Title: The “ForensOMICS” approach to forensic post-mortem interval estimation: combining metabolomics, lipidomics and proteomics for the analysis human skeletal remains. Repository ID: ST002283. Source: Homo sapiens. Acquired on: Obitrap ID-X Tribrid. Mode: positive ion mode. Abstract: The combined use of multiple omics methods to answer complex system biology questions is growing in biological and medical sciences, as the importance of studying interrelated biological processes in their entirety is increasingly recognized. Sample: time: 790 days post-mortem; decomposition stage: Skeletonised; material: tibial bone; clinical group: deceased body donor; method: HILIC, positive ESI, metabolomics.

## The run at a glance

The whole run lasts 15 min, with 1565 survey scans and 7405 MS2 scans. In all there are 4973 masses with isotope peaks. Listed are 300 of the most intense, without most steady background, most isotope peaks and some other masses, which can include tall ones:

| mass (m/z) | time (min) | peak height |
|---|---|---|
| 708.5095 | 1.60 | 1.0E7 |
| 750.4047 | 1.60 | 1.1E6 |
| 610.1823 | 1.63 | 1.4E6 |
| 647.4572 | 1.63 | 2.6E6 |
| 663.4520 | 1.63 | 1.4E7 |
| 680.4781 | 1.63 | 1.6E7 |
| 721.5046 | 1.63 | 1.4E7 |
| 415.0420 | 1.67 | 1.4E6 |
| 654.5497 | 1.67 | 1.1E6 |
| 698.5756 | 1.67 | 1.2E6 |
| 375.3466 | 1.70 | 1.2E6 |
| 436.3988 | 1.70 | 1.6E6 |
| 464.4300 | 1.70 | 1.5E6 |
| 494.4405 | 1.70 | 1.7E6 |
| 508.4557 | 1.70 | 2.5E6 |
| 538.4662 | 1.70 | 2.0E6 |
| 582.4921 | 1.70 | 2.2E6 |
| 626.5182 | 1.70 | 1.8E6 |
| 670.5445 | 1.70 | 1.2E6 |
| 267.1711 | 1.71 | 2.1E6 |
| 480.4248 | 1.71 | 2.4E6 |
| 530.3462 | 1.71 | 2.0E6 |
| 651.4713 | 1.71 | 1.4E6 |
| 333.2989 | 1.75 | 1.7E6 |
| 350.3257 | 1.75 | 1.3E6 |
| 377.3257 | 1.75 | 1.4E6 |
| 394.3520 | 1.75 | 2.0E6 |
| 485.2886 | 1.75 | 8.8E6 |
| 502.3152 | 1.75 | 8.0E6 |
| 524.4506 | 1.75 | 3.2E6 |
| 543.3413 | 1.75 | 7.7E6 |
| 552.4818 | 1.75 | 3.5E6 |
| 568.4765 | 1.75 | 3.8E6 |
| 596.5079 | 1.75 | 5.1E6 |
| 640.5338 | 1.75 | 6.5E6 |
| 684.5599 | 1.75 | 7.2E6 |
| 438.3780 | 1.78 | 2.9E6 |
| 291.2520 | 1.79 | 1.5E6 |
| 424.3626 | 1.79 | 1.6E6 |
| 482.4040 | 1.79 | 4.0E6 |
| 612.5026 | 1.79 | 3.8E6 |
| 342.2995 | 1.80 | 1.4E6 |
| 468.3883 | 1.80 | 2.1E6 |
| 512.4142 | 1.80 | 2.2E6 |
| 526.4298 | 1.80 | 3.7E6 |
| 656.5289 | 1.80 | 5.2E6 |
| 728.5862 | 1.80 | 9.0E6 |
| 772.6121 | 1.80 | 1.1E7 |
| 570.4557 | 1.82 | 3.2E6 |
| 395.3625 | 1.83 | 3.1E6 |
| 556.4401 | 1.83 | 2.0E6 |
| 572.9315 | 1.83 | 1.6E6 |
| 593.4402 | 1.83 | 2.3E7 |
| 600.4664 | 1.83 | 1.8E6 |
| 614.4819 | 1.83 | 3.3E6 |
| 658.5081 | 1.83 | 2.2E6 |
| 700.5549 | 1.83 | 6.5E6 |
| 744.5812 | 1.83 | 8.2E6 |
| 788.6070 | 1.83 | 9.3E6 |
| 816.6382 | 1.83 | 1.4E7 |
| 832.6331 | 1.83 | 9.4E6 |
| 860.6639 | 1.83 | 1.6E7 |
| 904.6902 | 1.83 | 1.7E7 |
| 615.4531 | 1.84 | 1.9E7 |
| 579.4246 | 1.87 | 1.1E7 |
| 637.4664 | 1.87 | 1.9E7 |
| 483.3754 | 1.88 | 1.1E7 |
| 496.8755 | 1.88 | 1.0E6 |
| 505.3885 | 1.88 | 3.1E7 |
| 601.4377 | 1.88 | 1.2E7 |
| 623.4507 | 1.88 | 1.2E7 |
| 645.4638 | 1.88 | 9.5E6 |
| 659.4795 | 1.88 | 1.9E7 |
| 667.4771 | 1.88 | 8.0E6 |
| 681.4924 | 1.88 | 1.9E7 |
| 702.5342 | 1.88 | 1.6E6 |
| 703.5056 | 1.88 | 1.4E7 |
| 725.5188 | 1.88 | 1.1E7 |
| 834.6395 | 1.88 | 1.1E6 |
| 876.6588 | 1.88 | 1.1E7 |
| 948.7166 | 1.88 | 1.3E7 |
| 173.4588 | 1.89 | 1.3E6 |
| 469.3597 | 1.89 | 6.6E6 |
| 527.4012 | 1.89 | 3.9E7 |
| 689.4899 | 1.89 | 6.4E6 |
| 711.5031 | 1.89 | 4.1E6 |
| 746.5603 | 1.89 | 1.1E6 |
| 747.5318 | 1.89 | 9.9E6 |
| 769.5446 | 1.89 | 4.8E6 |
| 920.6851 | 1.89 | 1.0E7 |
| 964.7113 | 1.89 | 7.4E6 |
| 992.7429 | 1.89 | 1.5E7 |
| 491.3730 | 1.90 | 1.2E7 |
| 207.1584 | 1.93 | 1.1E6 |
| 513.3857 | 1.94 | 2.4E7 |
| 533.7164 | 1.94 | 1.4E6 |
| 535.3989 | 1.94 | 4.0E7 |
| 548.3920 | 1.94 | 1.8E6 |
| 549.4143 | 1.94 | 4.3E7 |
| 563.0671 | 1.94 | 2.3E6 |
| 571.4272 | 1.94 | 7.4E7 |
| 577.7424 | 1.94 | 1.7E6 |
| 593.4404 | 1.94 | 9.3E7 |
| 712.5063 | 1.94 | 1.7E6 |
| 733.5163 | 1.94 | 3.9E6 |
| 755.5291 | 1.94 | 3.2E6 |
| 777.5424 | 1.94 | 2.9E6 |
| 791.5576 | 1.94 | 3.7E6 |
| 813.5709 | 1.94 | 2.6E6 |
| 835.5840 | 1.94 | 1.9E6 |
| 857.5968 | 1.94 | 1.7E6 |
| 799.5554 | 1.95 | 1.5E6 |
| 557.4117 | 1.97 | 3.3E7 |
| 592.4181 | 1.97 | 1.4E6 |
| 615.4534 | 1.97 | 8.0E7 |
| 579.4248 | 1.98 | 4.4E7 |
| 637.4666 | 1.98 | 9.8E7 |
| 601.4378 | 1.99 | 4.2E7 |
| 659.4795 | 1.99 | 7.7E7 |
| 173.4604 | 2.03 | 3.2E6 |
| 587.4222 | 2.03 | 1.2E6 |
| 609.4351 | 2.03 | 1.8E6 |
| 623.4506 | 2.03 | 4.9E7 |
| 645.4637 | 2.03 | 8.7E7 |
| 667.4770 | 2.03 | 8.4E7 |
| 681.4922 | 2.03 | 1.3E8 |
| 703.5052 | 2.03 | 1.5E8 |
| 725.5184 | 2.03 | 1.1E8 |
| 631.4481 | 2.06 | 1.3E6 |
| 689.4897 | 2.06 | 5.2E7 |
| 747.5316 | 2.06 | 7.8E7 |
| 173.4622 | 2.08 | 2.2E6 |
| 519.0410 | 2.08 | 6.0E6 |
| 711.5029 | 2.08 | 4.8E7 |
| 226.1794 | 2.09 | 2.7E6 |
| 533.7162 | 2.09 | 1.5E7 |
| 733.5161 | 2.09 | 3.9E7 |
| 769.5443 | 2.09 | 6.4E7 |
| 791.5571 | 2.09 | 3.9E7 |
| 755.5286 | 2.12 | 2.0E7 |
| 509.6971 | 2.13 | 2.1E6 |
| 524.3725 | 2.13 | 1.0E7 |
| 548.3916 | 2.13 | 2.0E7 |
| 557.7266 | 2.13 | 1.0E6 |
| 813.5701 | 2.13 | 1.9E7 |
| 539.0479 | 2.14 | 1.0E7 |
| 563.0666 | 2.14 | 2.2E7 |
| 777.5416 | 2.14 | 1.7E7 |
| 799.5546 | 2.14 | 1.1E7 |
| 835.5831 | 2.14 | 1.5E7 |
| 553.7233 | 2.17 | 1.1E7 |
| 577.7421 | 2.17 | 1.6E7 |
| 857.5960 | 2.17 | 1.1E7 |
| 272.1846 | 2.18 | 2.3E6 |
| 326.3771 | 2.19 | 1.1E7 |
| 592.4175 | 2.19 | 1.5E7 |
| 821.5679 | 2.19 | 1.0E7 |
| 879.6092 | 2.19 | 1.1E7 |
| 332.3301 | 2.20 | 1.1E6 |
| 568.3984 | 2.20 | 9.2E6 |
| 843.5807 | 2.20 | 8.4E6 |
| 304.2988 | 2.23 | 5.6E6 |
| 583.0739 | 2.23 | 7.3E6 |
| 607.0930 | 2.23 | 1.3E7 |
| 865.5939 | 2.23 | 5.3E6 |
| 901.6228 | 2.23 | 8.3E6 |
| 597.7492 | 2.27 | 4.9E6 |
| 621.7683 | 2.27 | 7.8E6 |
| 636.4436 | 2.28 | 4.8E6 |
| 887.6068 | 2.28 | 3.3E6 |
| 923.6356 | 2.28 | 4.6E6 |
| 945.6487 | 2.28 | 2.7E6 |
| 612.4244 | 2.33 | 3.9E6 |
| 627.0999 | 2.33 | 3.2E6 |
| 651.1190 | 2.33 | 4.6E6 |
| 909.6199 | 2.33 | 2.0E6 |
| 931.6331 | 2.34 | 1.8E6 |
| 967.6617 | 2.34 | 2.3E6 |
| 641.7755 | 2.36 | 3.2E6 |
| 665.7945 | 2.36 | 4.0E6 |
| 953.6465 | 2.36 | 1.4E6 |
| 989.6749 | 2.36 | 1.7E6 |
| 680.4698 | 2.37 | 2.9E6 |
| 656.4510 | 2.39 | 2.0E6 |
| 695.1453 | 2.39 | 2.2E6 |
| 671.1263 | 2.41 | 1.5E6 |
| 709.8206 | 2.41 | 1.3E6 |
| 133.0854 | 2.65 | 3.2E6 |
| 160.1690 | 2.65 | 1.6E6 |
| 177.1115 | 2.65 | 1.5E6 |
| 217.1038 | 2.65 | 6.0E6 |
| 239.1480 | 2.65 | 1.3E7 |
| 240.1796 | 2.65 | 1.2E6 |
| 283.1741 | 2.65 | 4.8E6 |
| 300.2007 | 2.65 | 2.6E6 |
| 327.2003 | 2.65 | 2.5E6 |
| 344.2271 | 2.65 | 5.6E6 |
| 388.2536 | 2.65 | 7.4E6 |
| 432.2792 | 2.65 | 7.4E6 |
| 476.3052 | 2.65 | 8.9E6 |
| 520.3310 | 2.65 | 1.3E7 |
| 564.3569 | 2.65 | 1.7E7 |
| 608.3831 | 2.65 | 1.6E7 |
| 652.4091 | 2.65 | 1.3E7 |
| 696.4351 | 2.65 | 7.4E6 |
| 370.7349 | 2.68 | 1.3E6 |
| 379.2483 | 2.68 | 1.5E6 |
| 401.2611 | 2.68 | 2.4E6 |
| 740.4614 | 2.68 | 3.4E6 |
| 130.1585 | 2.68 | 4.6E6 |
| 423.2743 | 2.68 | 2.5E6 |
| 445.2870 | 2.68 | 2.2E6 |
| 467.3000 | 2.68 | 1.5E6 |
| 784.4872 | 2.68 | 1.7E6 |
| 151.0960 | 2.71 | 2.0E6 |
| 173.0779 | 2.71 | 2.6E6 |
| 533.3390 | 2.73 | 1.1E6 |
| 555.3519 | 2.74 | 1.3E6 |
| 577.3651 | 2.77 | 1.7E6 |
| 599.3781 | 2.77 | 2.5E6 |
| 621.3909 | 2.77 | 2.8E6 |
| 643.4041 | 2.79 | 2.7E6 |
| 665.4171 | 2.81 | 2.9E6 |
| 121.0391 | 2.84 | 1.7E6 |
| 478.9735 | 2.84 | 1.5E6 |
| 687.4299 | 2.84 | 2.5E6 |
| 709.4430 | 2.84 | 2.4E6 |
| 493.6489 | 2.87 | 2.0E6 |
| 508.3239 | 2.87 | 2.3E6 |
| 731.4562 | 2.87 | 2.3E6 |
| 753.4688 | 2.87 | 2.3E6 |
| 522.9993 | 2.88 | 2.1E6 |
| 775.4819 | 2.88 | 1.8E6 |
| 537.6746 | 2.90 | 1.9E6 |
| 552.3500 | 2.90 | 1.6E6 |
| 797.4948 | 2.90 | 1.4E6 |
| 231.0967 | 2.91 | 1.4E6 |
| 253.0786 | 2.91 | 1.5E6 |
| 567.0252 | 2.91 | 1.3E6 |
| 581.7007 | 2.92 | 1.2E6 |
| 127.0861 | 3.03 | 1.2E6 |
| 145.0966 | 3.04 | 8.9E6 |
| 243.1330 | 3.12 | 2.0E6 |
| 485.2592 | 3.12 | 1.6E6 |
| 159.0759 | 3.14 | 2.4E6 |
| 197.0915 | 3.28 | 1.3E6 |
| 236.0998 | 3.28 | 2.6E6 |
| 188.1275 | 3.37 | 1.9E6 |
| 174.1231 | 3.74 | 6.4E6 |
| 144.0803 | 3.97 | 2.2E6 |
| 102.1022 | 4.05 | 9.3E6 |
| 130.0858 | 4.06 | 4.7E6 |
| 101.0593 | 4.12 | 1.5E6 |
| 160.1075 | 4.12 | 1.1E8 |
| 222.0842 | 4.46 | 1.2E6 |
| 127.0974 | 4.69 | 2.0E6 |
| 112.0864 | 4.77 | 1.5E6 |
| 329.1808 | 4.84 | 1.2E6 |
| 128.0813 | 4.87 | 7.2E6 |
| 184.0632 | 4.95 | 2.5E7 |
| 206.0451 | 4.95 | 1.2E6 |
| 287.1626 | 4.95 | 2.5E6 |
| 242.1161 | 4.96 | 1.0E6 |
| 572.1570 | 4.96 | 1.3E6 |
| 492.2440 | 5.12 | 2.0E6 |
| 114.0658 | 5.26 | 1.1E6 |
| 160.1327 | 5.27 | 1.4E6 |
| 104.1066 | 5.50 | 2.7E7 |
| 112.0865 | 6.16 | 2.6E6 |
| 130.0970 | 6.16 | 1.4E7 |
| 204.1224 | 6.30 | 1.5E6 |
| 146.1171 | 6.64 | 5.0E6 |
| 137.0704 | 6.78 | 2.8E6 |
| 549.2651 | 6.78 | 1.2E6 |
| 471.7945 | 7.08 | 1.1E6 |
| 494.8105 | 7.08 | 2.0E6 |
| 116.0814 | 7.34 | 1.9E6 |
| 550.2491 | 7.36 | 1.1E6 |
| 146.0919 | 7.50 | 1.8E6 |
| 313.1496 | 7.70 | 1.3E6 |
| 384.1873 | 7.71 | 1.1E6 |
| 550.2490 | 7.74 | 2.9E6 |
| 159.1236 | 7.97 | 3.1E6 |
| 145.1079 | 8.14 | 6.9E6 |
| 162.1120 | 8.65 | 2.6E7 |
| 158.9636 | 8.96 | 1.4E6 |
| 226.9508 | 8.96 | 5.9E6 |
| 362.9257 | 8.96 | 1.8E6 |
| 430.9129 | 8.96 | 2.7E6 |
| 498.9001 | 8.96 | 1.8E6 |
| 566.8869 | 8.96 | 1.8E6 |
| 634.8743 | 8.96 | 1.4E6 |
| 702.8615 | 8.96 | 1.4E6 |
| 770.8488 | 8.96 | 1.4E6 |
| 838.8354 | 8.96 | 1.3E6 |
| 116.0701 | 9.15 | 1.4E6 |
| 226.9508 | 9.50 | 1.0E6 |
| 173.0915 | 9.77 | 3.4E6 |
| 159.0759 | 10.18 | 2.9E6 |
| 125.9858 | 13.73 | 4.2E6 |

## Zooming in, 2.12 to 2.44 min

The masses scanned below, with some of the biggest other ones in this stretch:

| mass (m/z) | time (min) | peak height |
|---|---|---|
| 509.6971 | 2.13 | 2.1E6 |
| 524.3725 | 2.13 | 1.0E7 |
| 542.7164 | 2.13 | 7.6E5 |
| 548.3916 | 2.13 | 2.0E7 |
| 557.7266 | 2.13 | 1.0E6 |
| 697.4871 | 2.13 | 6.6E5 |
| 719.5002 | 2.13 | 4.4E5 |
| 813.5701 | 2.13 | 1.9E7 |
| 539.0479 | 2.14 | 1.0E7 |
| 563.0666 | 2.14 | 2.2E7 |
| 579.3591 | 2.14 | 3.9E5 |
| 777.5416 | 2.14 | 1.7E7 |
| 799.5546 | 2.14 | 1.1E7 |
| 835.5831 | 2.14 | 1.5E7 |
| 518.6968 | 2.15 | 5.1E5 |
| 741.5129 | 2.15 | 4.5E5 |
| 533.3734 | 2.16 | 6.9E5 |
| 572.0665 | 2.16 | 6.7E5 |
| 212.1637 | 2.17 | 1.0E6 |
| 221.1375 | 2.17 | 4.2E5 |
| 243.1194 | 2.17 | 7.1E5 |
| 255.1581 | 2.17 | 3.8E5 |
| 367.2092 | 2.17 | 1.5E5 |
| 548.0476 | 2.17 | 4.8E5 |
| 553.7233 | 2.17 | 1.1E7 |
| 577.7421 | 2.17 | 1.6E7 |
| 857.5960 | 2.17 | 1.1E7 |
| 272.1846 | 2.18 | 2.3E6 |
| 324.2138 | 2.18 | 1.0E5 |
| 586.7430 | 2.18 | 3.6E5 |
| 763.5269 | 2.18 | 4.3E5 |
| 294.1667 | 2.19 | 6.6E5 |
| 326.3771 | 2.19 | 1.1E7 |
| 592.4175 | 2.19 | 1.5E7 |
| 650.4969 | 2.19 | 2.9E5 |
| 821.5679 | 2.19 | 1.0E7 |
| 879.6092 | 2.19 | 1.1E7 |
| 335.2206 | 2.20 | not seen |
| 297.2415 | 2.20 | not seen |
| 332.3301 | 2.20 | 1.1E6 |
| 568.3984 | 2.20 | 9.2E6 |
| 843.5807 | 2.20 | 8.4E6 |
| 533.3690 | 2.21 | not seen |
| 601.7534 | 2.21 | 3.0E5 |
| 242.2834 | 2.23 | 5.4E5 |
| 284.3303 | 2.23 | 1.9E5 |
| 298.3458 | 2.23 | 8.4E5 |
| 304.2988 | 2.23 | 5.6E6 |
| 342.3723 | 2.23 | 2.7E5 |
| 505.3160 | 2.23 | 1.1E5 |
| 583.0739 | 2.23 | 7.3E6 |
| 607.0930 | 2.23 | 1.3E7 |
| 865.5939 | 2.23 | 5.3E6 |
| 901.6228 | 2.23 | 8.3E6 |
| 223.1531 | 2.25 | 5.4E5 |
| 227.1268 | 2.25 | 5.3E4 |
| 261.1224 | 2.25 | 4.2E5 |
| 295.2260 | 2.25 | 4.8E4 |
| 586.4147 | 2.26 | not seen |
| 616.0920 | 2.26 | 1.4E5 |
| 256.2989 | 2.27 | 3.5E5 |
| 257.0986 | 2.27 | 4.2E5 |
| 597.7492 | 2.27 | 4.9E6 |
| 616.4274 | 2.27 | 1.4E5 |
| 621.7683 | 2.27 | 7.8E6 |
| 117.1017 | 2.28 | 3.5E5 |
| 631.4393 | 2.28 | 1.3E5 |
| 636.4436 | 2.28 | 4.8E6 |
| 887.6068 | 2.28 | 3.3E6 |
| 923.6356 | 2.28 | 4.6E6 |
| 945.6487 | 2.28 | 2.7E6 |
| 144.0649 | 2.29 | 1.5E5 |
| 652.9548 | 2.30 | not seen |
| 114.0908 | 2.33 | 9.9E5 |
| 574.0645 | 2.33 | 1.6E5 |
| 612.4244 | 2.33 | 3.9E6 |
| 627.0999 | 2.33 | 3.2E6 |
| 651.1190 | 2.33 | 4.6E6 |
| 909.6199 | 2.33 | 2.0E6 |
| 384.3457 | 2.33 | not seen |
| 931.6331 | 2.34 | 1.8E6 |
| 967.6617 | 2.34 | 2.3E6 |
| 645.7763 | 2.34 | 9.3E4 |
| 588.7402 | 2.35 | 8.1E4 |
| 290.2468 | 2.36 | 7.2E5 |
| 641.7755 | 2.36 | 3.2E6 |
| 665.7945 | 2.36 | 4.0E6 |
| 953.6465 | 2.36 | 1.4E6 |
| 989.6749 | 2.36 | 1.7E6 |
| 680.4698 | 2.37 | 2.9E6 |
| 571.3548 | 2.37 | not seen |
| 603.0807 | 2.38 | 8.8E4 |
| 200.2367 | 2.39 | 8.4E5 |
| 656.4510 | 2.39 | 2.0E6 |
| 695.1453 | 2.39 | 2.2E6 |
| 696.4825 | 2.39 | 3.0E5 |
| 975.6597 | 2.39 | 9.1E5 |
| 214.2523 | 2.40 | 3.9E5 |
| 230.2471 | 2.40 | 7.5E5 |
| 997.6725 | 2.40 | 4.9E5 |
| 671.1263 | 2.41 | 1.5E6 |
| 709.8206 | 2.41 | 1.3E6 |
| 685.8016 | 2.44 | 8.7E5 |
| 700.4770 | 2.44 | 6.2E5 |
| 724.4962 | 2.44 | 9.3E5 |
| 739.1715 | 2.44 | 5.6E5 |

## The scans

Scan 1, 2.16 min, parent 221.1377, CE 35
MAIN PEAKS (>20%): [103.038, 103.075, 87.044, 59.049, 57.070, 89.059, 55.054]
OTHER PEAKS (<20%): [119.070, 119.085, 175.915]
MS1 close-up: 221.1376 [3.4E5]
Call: Ion formula C10H21O5+; adduct and structure open. Confidence 0.99.
Peak assignments: 55.054 C4H7+ (loss of C6H14O5); 57.070 C4H9+ (loss of C6H12O5); 59.049 C3H7O+ (loss of C7H14O4); 87.044 C4H7O2+ (loss of C6H14O3); 89.059 C4H9O2+ (loss of C6H12O3); 103.038 C4H7O3+ (loss of C6H14O2); 103.075 C5H11O2+ (loss of C5H10O3); 119.070 C5H11O3+ (loss of C5H10O2); 119.085 C9H11+

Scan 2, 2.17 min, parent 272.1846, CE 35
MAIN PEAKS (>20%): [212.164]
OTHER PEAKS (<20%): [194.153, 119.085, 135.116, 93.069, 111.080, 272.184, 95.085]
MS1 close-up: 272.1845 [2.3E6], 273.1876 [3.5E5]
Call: Likely formula C14H25NO4 ([M+H]+, ion C14H26NO4+). Confidence 0.72.
Peak assignments: 119.085 C9H11+; 194.153 C12H20NO+ (loss of C2H6O3); 212.164 C12H22NO2+ (loss of C2H4O2); 272.184 C14H26NO4+ precursor

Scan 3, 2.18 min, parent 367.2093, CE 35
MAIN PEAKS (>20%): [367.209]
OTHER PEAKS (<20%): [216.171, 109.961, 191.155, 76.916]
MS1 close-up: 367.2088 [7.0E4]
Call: Best ion formula, uncertain: C20H31O6+. A better scan would help confirm this.

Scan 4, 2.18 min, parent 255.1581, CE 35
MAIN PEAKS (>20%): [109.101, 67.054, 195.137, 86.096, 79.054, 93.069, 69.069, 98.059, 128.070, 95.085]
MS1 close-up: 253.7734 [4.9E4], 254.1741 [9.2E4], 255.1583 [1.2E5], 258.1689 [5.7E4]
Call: Neutral losses: C2H4O2 to 195.137, C6H10O4 to 109.101.

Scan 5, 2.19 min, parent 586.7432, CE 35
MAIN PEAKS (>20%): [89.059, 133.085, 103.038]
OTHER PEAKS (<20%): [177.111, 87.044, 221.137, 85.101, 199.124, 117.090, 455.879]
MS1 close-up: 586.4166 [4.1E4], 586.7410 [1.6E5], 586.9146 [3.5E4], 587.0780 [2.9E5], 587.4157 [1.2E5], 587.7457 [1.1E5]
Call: Likely multiply charged ion. This ion alone may not settle the call. Confidence 0.90. The spectrum may be mixed.

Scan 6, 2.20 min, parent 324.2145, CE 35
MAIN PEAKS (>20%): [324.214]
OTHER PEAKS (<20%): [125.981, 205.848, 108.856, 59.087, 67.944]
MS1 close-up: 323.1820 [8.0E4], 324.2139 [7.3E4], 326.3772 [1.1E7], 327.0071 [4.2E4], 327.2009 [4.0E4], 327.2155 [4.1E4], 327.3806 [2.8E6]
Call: Best ion formula, uncertain: C18H30NO4+. A better scan would help confirm this.

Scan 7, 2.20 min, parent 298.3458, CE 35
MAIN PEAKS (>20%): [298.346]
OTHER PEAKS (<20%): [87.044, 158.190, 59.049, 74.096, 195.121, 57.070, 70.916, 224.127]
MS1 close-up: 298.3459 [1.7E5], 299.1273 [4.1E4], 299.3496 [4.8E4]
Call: Best ion formula, uncertain: C20H44N+.

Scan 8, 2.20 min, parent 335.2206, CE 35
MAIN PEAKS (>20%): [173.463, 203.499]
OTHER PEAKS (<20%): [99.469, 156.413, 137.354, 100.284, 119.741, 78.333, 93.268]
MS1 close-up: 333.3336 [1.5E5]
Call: Ion formula C20H31O4+; adduct and structure open. A better scan would help confirm this. Much of the strong signal is not assigned to this ion.

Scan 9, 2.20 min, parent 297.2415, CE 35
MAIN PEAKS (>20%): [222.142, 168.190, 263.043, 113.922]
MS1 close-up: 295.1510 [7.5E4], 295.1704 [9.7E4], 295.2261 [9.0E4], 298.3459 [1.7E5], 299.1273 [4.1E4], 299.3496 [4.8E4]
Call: Best ion formula, uncertain: C18H33O3+.

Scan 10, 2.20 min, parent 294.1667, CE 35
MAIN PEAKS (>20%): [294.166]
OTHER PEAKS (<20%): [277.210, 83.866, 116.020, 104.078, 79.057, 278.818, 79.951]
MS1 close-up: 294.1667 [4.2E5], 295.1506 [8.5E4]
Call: Appears at about the same time as scan 2, and together they fit one molecule, C14H25NO4, as [M+H]+ there and [M+Na]+ here. That would make the ion C14H25NNaO4+.

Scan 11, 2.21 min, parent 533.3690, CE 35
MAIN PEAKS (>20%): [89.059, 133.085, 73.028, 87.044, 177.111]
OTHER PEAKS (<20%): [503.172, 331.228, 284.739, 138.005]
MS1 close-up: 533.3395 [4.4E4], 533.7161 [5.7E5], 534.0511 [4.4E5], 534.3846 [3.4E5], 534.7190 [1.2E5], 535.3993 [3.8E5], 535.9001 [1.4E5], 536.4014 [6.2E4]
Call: Tentative formulas, best first: C27H54N2O6P+ 0.21.

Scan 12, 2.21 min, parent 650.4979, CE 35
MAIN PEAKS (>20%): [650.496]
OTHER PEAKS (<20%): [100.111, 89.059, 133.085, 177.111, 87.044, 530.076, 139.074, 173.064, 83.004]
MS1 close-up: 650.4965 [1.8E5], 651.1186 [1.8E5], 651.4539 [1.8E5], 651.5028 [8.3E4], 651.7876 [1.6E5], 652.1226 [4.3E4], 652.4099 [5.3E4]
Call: No annotation. The spectrum may be mixed.

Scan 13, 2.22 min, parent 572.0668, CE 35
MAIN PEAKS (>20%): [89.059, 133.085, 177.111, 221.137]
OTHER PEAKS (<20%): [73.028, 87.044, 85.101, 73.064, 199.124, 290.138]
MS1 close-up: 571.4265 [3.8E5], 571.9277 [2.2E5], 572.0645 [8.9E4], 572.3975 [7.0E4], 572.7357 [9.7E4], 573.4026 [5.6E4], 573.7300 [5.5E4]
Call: Likely multiply charged ion. This ion alone may not settle the call. Confidence 0.90. The spectrum may be mixed.

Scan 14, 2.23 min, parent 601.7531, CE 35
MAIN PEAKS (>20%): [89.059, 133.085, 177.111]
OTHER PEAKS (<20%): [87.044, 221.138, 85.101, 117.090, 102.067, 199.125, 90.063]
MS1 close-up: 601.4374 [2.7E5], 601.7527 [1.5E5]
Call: Unassigned. The spectrum may be mixed.

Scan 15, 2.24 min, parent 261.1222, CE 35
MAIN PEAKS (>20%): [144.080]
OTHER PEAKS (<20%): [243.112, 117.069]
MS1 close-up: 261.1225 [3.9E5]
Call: Tentatively O=C(O)CCC(=O)NCCc1c[nH]c2ccccc12 (C14H16N2O3, [M+H]+). Confidence 0.59. Class: Indoles and derivatives.
Peak assignments: 144.080 C10H10N+ (loss of C4H7NO3)
Structure candidates for C14H16N2O3 [M+H]+, most likely first: O=C(O)CCC(=O)NCCc1c[nH]c2ccccc12, p=0.59; not listed, p=0.41

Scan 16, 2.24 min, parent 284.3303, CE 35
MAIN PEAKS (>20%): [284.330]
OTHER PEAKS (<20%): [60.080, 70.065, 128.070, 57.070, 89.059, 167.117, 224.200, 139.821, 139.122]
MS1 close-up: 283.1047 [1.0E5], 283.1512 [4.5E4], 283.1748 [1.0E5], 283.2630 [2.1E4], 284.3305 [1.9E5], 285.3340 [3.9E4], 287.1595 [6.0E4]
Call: Ion formula C19H42N+; adduct and structure open. A better scan would help confirm this.

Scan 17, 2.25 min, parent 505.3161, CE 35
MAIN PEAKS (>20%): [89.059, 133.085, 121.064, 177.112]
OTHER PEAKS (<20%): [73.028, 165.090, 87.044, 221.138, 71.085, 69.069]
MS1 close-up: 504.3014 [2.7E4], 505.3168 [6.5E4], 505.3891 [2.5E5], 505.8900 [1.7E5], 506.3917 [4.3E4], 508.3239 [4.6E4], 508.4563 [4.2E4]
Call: Unknown. The spectrum may be mixed.

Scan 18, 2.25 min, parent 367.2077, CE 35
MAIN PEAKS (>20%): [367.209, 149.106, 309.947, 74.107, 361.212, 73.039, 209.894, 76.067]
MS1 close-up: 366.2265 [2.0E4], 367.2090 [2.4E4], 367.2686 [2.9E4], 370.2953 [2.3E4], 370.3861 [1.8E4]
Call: Best ion formula, uncertain: C18H32NaO6+. A better scan would help confirm this. Much of the strong signal is not assigned to this ion. The spectrum may be mixed.

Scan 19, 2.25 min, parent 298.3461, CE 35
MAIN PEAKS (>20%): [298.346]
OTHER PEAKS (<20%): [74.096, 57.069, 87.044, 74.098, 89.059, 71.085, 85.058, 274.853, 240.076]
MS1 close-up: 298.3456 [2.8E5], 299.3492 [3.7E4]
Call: Ion formula C20H44N+; adduct and structure open. Confidence 0.97. Class: Organonitrogen compounds. A better scan would help confirm this.
Peak assignments: 57.069 C4H9+; 71.085 C5H11+; 74.096 C4H12N+; 298.346 C20H44N+ precursor

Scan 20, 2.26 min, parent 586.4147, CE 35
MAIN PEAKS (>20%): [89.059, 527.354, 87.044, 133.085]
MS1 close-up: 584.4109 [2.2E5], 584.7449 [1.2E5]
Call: Best ion formula, uncertain: C28H60NO11+. This spectrum alone may not be enough to confirm it. Confidence 0.54.
Peak assignments: 87.044 C4H7O2+; 89.059 C4H9O2+; 133.085 C6H13O3+
Structure candidates for C28H56O11 [M+NH4]+, most likely first: CCCCCCCCCC(=O)OCCOCCOCCOCCOCCOCCOCCOCCOCCO, p=0.33; not listed, p=0.67

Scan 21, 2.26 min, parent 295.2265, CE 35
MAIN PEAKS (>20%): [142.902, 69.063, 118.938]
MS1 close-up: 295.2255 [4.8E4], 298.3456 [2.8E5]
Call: Ion formula C18H31O3+; adduct and structure open. A better scan would help confirm this. Much of the strong signal is not assigned to this ion.

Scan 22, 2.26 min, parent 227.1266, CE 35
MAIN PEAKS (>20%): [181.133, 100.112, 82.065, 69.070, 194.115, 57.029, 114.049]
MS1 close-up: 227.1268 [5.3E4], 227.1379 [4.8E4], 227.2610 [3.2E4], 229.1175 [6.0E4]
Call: Best ion formula, uncertain: C12H19O4+. A better scan would help confirm this. Much of the strong signal is not assigned to this ion. The spectrum may be mixed.

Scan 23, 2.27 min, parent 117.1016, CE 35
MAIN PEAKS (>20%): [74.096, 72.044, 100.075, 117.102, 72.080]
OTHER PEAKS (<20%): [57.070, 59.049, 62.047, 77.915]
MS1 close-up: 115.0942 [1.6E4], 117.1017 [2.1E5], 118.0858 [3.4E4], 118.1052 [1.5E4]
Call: Likely 1,1-diethylurea, CCN(CC)C(N)=O (C5H12N2O, [M+H]+). Confidence 0.74. Class: Organic carbonic acids and derivatives.
Peak assignments: 57.070 C4H9+ (loss of CH4N2O); 59.049 C3H7O+ (loss of C2H6N2); 72.044 C3H6NO+ (loss of C2H7N); 72.080 C4H10N+ (loss of CH3NO); 74.096 C4H12N+ (loss of HNCO); 100.075 C5H10NO+ (loss of NH3); 117.102 C5H13N2O+ precursor
Structure candidates for C5H12N2O [M+H]+, most likely first: 1,1-diethylurea, CCN(CC)C(N)=O, p=0.74; not listed, p=0.26

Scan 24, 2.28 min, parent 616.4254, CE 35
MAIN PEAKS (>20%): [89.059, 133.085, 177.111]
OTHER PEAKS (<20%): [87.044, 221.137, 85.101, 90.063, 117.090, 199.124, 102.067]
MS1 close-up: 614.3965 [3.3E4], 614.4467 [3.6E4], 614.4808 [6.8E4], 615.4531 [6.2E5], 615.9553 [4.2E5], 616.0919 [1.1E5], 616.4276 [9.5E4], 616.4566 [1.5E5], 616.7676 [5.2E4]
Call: Unassigned. The spectrum may be mixed.

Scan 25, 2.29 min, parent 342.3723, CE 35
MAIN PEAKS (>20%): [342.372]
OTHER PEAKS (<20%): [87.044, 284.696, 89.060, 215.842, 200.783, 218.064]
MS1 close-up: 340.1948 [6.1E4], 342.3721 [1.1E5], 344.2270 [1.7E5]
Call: Ion formula C22H48NO+; adduct and structure open. A better scan would help confirm this.

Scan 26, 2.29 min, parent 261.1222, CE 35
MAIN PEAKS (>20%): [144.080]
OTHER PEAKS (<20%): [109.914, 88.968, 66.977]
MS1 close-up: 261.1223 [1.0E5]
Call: Likely formula C14H16N2O3 ([M+H]+, ion C14H17N2O3+). Confidence 0.77.
Peak assignments: 144.080 C10H10N+ (loss of C4H7NO3)

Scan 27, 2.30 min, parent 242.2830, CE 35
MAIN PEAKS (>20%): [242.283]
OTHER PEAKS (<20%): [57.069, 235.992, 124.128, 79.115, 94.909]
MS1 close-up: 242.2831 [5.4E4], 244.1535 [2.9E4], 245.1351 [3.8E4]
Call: Best ion formula, uncertain: C16H36N+.

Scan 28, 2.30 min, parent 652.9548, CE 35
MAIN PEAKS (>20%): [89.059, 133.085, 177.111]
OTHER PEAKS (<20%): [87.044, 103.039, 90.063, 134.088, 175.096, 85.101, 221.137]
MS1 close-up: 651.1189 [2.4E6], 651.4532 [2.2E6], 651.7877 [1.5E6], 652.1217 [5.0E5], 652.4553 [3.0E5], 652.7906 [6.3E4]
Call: Unassigned.

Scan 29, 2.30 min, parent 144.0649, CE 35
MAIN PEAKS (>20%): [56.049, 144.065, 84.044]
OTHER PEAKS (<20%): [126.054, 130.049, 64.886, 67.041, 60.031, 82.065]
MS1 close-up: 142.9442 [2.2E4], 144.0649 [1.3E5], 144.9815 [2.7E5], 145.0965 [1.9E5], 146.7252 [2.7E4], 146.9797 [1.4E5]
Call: Likely formula C6H9NO3 ([M+H]+, ion C6H10NO3+). Confidence 0.96.
Peak assignments: 56.049 C3H6N+ (loss of C3H4O3); 82.065 C5H8N+ (loss of CH2O3); 84.044 C4H6NO+ (loss of C2H4O2); 126.054 C6H8NO2+ (loss of H2O); 130.049 C5H8NO3+ (loss of CH2); 144.065 C6H10NO3+ precursor

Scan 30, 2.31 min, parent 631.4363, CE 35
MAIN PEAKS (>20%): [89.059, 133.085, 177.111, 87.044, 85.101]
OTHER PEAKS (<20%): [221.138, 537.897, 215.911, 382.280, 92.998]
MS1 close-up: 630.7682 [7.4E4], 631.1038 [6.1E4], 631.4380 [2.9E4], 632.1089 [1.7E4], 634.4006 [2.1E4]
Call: Unassigned. The spectrum may be mixed.

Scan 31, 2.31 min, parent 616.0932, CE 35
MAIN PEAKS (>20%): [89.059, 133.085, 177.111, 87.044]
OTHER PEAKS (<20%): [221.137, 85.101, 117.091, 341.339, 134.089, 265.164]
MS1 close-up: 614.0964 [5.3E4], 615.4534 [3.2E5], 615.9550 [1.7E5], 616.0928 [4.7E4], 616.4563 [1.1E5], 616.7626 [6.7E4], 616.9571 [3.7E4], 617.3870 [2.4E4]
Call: No annotation. The spectrum may be mixed.

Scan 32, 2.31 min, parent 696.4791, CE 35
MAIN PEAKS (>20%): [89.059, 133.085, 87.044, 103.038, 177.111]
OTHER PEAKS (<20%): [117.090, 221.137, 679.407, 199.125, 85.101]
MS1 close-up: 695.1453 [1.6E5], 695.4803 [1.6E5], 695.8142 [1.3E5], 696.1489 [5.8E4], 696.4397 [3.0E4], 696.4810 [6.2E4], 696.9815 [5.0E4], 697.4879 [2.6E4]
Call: Unassigned. The spectrum may be mixed.

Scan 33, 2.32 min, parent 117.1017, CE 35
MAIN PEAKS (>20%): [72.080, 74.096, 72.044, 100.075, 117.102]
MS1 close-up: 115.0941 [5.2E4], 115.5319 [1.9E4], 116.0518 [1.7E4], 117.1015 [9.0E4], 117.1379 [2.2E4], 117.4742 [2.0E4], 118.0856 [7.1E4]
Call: Likely 1,1-diethylurea, CCN(CC)C(N)=O (C5H12N2O, [M+H]+). Confidence 0.77. Class: Organic carbonic acids and derivatives.
Peak assignments: 72.044 C3H6NO+ (loss of C2H7N); 72.080 C4H10N+ (loss of CH3NO); 74.096 C4H12N+ (loss of HNCO); 100.075 C5H10NO+ (loss of NH3); 117.102 C5H13N2O+ precursor
Structure candidates for C5H12N2O [M+H]+, most likely first: 1,1-diethylurea, CCN(CC)C(N)=O, p=0.77; not listed, p=0.23

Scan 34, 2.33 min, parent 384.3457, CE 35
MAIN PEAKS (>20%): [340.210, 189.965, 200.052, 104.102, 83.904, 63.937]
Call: Ion formula C23H46NO3+; adduct and structure open. A better scan would help confirm this. Much of the strong signal is not assigned to this ion.

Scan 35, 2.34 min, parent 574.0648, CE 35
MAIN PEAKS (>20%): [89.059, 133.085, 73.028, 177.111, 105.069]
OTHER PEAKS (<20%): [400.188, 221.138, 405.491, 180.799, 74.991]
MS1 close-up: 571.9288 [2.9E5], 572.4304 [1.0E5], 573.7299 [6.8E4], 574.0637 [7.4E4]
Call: Not annotated.

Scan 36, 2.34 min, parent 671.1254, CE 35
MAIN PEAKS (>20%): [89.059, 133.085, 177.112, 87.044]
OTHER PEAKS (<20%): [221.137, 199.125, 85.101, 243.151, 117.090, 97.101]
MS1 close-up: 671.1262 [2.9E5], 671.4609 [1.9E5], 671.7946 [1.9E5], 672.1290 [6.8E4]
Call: Likely multiply charged ion. This ion alone may not settle the call. Confidence 0.90.

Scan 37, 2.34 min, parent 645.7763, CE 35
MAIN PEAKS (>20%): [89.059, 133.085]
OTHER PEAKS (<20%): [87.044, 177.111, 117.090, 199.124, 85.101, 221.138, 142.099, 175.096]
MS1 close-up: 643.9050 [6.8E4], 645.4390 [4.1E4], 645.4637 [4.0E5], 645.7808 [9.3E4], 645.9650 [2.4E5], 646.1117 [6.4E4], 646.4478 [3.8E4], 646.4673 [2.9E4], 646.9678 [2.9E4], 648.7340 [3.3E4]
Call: No confident match or formula. The spectrum may be mixed.

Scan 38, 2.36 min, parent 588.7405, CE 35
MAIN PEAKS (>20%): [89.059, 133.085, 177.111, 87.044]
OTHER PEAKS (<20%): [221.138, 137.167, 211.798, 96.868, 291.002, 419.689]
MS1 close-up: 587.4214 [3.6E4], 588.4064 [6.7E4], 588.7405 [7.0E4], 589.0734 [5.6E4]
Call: No annotation. The spectrum may be mixed.

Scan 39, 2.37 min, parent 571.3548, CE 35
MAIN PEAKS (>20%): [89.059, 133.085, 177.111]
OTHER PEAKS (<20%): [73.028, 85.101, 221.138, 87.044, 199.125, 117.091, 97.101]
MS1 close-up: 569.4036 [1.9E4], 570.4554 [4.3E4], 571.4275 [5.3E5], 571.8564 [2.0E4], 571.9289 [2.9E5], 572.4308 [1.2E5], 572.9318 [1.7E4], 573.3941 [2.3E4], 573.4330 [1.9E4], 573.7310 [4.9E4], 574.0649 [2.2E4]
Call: Unknown.

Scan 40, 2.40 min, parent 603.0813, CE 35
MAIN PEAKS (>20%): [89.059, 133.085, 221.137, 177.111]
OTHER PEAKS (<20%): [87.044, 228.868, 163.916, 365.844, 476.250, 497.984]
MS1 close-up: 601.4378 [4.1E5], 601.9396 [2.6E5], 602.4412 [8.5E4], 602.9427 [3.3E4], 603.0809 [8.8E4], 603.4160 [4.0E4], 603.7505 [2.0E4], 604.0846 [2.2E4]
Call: Tentative formulas, best first: C23H23O19+ 0.83. Top candidate: [M+H]+ of C23H22O19. Assuming C23H23O19+: peaks explained: 133.085 C6H13O3+, 89.059 C4H9O2+, 87.044 C4H7O2+. The spectrum may be mixed.

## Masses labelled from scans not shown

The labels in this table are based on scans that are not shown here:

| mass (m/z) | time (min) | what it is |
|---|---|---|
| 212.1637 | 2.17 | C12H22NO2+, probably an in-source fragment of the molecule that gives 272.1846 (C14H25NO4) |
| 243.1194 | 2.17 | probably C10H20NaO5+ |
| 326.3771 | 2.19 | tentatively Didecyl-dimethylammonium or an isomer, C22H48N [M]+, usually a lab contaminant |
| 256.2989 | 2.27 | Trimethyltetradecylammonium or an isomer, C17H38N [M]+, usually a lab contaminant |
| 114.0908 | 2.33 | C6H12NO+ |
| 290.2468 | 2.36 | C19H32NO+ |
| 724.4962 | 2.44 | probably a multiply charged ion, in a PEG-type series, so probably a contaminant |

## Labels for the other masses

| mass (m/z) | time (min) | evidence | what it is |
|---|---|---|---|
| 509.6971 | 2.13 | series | probably a PEG-type polymer or detergent, one of a series 44.026 Da apart in neutral mass |
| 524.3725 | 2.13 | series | probably a PEG-type polymer or detergent, one of a series 44.026 Da apart in neutral mass |
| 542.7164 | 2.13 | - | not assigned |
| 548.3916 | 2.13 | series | probably a PEG-type polymer or detergent, one of a series 44.026 Da apart in neutral mass |
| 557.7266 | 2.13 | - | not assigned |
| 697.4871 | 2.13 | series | probably a PEG-type polymer or detergent, one of a series 44.026 Da apart in neutral mass |
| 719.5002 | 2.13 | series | probably a PEG-type polymer or detergent, one of a series 44.026 Da apart in neutral mass |
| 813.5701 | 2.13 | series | probably a PEG-type polymer or detergent, one of a series 44.026 Da apart in neutral mass |
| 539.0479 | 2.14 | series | probably a PEG-type polymer or detergent, one of a series 44.026 Da apart in neutral mass |
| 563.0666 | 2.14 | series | probably a PEG-type polymer or detergent, one of a series 44.026 Da apart in neutral mass |
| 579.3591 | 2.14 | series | probably a PEG-type polymer or detergent, one of a series 44.026 Da apart in neutral mass |
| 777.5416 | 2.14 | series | probably a PEG-type polymer or detergent, one of a series 44.026 Da apart in neutral mass |
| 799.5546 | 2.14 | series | probably a PEG-type polymer or detergent, one of a series 44.026 Da apart in neutral mass |
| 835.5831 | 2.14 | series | probably a PEG-type polymer or detergent, one of a series 44.026 Da apart in neutral mass |
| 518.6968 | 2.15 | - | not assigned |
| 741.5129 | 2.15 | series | probably a PEG-type polymer or detergent, one of a series 44.026 Da apart in neutral mass |
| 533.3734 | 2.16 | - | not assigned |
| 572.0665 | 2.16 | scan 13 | probably a multiply charged ion |
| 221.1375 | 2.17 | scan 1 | C10H21O5+ |
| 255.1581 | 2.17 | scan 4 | not assigned |
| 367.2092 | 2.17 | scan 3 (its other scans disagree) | tentatively C20H31O6+ |
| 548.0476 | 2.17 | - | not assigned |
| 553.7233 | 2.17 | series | probably a PEG-type polymer or detergent, one of a series 44.026 Da apart in neutral mass |
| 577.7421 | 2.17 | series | probably a PEG-type polymer or detergent, one of a series 44.026 Da apart in neutral mass |
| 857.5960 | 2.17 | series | probably a PEG-type polymer or detergent, one of a series 44.026 Da apart in neutral mass |
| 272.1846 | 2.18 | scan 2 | probably C14H25NO4 [M+H]+ |
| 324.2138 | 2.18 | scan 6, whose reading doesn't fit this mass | not assigned |
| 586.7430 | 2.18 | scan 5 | probably a multiply charged ion |
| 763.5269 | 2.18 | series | probably a PEG-type polymer or detergent, one of a series 44.026 Da apart in neutral mass |
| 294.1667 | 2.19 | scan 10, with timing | probably [M+Na]+ of the molecule that gives 272.1846 (C14H25NO4) |
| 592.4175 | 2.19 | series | probably a PEG-type polymer or detergent, one of a series 44.026 Da apart in neutral mass |
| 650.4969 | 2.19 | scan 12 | not assigned |
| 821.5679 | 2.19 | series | probably a PEG-type polymer or detergent, one of a series 44.026 Da apart in neutral mass |
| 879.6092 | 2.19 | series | probably a PEG-type polymer or detergent, one of a series 44.026 Da apart in neutral mass |
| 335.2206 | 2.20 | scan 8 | probably C20H31O4+ (the spectrum may be mixed) (not in the survey scan, so doubtful) |
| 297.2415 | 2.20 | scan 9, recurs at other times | tentatively C18H33O3+ (not in the survey scan, so doubtful) (perhaps background, or a peak's tail) |
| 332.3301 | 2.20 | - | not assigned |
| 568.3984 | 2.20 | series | probably a PEG-type polymer or detergent, one of a series 44.026 Da apart in neutral mass |
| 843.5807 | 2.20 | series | probably a PEG-type polymer or detergent, one of a series 44.026 Da apart in neutral mass |
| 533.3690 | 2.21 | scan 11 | not assigned |
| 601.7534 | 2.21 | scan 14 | not assigned |
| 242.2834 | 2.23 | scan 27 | tentatively C16H36N+ |
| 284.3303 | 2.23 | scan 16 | probably C19H42N+ |
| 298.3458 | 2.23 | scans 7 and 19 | tentatively C20H44N+ |
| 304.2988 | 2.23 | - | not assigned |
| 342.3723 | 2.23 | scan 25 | probably C22H48NO+ |
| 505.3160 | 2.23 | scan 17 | not assigned |
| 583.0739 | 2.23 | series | probably a PEG-type polymer or detergent, one of a series 44.026 Da apart in neutral mass |
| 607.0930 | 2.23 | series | probably a PEG-type polymer or detergent, one of a series 44.026 Da apart in neutral mass |
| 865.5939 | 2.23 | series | probably a PEG-type polymer or detergent, one of a series 44.026 Da apart in neutral mass |
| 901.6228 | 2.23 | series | probably a PEG-type polymer or detergent, one of a series 44.026 Da apart in neutral mass |
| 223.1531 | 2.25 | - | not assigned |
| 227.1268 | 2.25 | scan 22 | tentatively C12H19O4+ (the spectrum may be mixed) |
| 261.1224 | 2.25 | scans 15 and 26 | tentatively O=C(O)CCC(=O)NCCc1c[nH]c2ccccc12, C14H16N2O3 [M+H]+ |
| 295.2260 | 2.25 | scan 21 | probably C18H31O3+ (the spectrum may be mixed) |
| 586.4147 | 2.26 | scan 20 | tentatively C28H60NO11+ (not in the survey scan, so doubtful) |
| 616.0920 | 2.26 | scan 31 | not assigned |
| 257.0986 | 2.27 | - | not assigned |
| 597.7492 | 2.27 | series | probably a PEG-type polymer or detergent, one of a series 44.026 Da apart in neutral mass |
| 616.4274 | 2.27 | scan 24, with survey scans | probably an isotope peak of 616.0920 |
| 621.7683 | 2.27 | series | probably a PEG-type polymer or detergent, one of a series 44.026 Da apart in neutral mass |
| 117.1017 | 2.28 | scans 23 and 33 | likely 1,1-diethylurea, C5H12N2O [M+H]+, usually a lab contaminant |
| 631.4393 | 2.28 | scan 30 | not assigned |
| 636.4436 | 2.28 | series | probably a PEG-type polymer or detergent, one of a series 44.026 Da apart in neutral mass |
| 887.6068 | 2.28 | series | probably a PEG-type polymer or detergent, one of a series 44.026 Da apart in neutral mass |
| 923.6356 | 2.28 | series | probably a PEG-type polymer or detergent, one of a series 44.026 Da apart in neutral mass |
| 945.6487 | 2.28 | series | probably a PEG-type polymer or detergent, one of a series 44.026 Da apart in neutral mass |
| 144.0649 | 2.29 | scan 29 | probably C6H9NO3 [M+H]+ |
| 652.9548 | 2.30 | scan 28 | not assigned |
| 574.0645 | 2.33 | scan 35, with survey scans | probably an isotope peak of 573.7300 |
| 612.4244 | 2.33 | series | probably a PEG-type polymer or detergent, one of a series 44.026 Da apart in neutral mass |
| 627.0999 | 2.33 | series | probably a PEG-type polymer or detergent, one of a series 44.026 Da apart in neutral mass |
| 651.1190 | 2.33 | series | probably a PEG-type polymer or detergent, one of a series 44.026 Da apart in neutral mass |
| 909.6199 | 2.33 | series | probably a PEG-type polymer or detergent, one of a series 44.026 Da apart in neutral mass |
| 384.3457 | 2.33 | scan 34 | probably C23H46NO3+ (the spectrum may be mixed) (not in the survey scan, so doubtful) |
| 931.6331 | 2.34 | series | probably a PEG-type polymer or detergent, one of a series 44.026 Da apart in neutral mass |
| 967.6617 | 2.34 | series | probably a PEG-type polymer or detergent, one of a series 44.026 Da apart in neutral mass |
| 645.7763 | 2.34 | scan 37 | not assigned |
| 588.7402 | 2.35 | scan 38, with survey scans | probably an isotope peak of 588.4057 |
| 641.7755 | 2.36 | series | probably a PEG-type polymer or detergent, one of a series 44.026 Da apart in neutral mass |
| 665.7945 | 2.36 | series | probably a PEG-type polymer or detergent, one of a series 44.026 Da apart in neutral mass |
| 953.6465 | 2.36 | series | probably a PEG-type polymer or detergent, one of a series 44.026 Da apart in neutral mass |
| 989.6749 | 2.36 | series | probably a PEG-type polymer or detergent, one of a series 44.026 Da apart in neutral mass |
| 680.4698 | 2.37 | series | probably a PEG-type polymer or detergent, one of a series 44.026 Da apart in neutral mass |
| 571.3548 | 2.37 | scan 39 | not assigned |
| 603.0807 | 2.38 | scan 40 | not assigned |
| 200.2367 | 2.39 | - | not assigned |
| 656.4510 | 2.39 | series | probably a PEG-type polymer or detergent, one of a series 44.026 Da apart in neutral mass |
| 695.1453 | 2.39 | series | probably a PEG-type polymer or detergent, one of a series 44.026 Da apart in neutral mass |
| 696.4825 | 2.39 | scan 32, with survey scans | probably an isotope peak of 695.1453 |
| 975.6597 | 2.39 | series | probably a PEG-type polymer or detergent, one of a series 44.026 Da apart in neutral mass |
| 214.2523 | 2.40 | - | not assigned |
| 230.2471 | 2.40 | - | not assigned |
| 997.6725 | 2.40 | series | probably a PEG-type polymer or detergent, one of a series 44.026 Da apart in neutral mass |
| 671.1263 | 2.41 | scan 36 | probably a multiply charged ion, in a PEG-type series, so probably a contaminant |
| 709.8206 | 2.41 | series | probably a PEG-type polymer or detergent, one of a series 44.026 Da apart in neutral mass |
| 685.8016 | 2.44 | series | probably a PEG-type polymer or detergent, one of a series 44.026 Da apart in neutral mass |
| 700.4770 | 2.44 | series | probably a PEG-type polymer or detergent, one of a series 44.026 Da apart in neutral mass |
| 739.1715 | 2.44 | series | probably a PEG-type polymer or detergent, one of a series 44.026 Da apart in neutral mass |

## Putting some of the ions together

- At 2.18 min, 3 masses probably come from one molecule, C14H25NO4: 272.1846 [M+H]+, 294.1667 [M+Na]+ and 212.1637 fragment.